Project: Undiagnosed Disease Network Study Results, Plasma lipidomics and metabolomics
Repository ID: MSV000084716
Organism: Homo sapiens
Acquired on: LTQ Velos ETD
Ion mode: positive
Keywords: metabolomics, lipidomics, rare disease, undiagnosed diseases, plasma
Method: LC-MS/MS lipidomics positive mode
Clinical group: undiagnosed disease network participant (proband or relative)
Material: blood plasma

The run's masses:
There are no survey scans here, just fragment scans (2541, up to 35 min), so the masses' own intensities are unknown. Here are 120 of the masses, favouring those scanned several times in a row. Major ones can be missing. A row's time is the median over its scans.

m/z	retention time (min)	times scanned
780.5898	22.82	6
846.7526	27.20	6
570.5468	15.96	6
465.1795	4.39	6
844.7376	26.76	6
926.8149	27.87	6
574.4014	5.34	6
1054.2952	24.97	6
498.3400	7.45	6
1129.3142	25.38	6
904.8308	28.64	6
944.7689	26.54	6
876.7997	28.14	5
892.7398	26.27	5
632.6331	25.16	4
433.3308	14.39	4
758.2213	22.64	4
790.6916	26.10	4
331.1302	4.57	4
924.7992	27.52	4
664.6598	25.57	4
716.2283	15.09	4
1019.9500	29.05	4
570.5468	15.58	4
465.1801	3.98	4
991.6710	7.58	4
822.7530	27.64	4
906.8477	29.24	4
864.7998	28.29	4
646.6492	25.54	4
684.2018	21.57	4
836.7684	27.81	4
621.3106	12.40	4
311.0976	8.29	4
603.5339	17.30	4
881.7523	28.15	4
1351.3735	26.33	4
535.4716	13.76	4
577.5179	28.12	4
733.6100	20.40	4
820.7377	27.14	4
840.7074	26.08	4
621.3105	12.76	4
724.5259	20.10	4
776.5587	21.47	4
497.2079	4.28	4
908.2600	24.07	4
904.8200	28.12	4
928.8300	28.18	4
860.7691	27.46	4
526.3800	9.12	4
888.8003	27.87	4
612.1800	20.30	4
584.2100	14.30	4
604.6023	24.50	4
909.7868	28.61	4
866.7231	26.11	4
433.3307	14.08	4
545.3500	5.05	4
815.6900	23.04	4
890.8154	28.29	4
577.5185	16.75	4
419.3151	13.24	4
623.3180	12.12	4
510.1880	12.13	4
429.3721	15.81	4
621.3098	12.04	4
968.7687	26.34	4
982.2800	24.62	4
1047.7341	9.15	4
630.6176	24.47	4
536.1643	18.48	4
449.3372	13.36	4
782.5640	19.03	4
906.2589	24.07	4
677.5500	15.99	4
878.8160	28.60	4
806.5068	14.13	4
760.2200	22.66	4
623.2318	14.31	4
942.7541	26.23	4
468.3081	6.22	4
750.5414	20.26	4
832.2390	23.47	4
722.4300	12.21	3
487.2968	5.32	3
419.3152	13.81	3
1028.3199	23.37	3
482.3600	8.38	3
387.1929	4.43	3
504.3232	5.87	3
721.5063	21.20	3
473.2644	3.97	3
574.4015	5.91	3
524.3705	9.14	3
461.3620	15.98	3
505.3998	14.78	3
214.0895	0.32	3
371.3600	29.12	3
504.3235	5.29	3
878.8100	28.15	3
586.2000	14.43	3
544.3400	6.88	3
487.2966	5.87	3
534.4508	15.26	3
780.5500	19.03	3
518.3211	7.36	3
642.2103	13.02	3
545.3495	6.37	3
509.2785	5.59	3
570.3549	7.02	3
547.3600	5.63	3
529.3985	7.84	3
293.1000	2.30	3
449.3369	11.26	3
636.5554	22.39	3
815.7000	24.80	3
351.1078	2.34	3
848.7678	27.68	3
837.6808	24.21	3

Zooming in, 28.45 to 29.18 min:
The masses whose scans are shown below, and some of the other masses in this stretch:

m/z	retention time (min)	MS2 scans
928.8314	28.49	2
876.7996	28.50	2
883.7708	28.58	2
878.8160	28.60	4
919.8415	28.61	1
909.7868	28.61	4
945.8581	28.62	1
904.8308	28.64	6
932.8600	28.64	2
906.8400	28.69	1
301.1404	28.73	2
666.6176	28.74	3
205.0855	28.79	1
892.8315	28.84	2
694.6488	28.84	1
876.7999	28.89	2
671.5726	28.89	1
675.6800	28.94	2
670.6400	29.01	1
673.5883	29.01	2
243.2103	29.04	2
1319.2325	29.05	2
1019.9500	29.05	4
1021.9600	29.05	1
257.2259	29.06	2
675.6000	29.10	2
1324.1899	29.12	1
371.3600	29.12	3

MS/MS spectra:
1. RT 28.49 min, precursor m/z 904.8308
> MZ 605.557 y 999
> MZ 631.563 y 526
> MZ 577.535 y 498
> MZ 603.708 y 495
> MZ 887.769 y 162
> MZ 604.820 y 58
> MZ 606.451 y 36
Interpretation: The ion is C57H110NO6+. A better scan would help confirm this.

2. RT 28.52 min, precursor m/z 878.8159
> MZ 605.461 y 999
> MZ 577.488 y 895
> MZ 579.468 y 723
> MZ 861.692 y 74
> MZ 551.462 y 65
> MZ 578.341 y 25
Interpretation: Tentative composition C55H108NO6+. Much of the strong signal is not assigned to this ion.

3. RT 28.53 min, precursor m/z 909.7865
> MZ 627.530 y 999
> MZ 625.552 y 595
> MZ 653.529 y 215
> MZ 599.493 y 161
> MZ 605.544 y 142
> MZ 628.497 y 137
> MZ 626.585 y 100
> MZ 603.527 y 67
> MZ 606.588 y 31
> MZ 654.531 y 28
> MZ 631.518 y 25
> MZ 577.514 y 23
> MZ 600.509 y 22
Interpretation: Tentative composition C57H106NaO6+.
Assigned peaks:
- 625.552 = C40H74NaO3+
- 627.530 = C39H72NaO4+

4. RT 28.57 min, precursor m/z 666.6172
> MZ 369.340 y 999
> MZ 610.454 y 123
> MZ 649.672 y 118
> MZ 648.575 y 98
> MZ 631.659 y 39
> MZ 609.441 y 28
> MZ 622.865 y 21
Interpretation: Tentative composition C45H80NO2+. A better scan would help confirm this.
Assigned peaks:
- 369.340 = C26H43N+•

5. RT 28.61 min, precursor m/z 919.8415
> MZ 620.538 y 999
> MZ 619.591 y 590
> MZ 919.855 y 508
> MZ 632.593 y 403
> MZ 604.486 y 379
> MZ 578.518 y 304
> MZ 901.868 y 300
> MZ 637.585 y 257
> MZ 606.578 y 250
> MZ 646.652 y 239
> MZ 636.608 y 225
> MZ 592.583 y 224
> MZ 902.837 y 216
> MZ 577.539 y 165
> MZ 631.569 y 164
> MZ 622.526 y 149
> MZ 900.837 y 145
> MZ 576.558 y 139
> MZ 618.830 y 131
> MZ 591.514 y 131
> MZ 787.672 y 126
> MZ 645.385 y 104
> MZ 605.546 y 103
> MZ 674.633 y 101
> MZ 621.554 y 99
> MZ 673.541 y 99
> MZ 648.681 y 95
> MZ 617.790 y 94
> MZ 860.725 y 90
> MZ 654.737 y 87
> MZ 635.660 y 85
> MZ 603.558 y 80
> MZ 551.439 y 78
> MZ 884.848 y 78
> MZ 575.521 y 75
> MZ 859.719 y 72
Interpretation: Tentative composition C57H111N2O6+. Another ion of the same compound would help confirm this.

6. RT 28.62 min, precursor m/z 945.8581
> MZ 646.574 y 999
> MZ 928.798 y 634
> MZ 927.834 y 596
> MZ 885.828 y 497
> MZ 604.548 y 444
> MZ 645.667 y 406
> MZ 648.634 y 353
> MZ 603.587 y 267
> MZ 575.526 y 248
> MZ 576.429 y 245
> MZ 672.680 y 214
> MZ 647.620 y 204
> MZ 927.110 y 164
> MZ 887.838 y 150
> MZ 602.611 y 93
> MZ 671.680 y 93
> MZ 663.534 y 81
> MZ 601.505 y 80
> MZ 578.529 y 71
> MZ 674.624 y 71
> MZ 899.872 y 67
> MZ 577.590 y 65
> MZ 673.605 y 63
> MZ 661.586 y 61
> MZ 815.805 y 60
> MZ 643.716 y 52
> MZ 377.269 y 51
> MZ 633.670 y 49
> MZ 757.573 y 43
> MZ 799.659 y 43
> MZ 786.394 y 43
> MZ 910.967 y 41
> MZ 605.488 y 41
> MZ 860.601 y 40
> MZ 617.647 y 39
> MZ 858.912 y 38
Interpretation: Tentative composition C59H113N2O6+. Another ion of the same compound would help confirm this.

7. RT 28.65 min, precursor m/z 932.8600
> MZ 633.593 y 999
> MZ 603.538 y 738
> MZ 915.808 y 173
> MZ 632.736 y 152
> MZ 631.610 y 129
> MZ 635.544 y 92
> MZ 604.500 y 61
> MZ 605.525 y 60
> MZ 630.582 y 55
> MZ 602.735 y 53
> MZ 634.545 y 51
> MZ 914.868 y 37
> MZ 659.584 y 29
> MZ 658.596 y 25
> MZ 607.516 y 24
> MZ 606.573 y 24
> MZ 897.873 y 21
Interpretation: Tentative composition C59H114NO6+.

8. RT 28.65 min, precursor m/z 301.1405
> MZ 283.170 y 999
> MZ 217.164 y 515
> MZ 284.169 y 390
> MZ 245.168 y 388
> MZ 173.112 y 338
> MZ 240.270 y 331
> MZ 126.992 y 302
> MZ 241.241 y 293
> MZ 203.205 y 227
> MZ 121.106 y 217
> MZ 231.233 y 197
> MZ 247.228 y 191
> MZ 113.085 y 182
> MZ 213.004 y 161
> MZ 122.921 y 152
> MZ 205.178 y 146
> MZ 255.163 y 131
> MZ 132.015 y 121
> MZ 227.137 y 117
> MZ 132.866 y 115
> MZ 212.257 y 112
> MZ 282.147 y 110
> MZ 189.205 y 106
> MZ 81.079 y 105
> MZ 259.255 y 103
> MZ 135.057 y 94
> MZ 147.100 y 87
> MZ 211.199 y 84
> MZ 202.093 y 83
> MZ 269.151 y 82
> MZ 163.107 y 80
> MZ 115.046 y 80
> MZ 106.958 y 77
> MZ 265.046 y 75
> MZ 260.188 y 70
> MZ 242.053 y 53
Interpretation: Tentative composition C16H22NaO4+. A better scan would help confirm this. Much of the strong signal is not assigned to this ion.

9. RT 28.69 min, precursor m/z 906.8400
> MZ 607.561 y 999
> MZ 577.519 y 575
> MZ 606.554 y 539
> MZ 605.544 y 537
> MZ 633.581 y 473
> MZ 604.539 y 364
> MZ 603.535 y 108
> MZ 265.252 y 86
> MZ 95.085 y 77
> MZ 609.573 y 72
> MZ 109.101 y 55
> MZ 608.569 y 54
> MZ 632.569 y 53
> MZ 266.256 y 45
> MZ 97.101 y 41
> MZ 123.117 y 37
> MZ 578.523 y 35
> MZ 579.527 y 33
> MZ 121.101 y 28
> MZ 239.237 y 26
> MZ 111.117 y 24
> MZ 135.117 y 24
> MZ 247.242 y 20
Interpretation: Tentative composition C57H110NO6+. What was isolated is the M+2 isotope of that ion.

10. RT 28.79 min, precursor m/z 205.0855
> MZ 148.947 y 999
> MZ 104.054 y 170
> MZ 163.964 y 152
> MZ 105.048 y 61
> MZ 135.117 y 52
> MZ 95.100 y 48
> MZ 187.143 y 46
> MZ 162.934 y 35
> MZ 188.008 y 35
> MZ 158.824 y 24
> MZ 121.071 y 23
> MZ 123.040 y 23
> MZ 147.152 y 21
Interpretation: The ion is C12H13O3+. A better scan would help confirm this. Much of the strong signal is not assigned to this ion.

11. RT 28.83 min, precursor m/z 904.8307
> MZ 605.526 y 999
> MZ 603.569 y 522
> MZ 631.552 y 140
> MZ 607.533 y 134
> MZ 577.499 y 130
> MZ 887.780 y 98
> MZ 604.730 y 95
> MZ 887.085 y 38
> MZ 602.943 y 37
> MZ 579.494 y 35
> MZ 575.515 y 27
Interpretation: The ion is C57H110NO6+. A better scan would help confirm this. Much of the strong signal is not assigned to this ion.

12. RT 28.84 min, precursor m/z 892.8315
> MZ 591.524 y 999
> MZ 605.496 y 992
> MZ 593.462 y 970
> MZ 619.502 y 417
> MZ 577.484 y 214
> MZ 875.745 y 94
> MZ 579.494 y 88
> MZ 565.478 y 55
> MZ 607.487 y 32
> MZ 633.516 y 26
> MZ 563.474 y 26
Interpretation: The ion is C56H110NO6+. Much of the strong signal is not assigned to this ion.

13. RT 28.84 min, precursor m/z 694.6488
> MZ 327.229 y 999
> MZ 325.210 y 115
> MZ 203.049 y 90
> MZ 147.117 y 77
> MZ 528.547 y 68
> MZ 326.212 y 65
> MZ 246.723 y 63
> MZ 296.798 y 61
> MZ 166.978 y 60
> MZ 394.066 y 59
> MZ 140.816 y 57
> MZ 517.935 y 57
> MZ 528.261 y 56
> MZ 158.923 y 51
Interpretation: Tentative composition C47H84NO2+.

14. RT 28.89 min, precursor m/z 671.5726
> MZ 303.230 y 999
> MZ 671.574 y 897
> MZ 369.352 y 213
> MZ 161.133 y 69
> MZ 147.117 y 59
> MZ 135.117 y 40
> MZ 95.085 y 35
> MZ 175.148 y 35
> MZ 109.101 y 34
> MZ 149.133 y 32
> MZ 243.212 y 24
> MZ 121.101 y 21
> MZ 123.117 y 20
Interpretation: A weak lead: CE 18:2, C45H76O2, [M+Na]+.
Assigned peaks:
- 135.117 = C10H15+
- 147.117 = C11H15+
- 161.133 = C12H17+
- 303.230 = C18H32NaO2+
- 369.352 = C27H45+
- 671.574 = C45H76NaO2+ (precursor)

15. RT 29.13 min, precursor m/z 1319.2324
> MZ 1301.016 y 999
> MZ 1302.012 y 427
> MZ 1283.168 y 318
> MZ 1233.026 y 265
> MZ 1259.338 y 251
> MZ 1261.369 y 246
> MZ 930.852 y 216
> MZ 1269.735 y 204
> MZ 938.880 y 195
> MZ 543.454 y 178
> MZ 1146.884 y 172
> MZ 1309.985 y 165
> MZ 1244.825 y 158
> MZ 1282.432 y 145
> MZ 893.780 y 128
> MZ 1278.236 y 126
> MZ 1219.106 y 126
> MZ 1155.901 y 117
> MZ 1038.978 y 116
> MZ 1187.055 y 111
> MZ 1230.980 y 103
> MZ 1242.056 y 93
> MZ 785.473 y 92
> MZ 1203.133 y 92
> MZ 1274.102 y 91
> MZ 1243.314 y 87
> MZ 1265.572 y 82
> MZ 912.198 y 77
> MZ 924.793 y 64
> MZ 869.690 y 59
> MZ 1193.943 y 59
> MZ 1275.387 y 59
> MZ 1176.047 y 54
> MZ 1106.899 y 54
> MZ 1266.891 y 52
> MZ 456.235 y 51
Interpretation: The ion is C90H160NO4+. Another ion of the same compound would help confirm this.

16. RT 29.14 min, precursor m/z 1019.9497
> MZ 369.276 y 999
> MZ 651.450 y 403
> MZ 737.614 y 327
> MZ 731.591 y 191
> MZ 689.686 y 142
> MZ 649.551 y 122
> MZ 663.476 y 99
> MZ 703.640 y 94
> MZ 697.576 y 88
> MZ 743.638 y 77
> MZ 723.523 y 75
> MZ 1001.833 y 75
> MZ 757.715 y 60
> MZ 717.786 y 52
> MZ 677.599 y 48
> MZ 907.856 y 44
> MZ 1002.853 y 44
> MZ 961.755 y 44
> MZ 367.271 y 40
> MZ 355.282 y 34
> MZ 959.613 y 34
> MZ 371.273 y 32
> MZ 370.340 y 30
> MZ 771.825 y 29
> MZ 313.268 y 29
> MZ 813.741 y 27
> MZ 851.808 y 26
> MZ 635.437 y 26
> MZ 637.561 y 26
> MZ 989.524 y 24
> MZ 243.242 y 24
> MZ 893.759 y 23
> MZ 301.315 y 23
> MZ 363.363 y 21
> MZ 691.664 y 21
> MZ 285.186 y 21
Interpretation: Tentative composition C72H123O2+. A better scan would help confirm this.

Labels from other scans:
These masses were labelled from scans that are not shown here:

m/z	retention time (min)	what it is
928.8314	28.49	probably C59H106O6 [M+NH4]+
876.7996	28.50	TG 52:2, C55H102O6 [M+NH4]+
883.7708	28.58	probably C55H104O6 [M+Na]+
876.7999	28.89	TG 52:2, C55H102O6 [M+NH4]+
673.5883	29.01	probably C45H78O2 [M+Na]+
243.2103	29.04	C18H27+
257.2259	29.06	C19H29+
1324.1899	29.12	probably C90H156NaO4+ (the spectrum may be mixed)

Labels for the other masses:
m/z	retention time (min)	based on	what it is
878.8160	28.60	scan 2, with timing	probably [M+NH4]+ of the molecule that gives 883.7708 (C55H104O6)
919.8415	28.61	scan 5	tentatively C57H111N2O6+
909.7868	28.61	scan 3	tentatively C57H106NaO6+
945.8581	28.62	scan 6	tentatively C59H113N2O6+
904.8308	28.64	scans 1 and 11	probably C57H110NO6+
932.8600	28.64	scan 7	tentatively C59H114NO6+
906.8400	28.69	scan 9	perhaps an isotope peak of C57H110NO6+
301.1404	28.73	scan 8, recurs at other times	tentatively C16H22NaO4+ (the spectrum may be mixed) (perhaps background, or a peak's tail)
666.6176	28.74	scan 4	tentatively C45H80NO2+
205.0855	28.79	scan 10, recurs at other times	probably C12H13O3+ (the spectrum may be mixed) (perhaps background, or a peak's tail)
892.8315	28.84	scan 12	probably C56H110NO6+ (the spectrum may be mixed)
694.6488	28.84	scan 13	tentatively C47H84NO2+
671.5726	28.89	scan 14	tentatively CE 18:2, C45H76O2 [M+Na]+
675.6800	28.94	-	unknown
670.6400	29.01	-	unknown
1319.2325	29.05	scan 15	probably C90H160NO4+
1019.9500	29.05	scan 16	tentatively C72H123O2+
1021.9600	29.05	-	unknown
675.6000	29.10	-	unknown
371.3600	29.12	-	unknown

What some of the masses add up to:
- At 28.58 min, 2 masses probably come from one molecule, C55H104O6: 883.7708 [M+Na]+ and 878.8160 [M+NH4]+.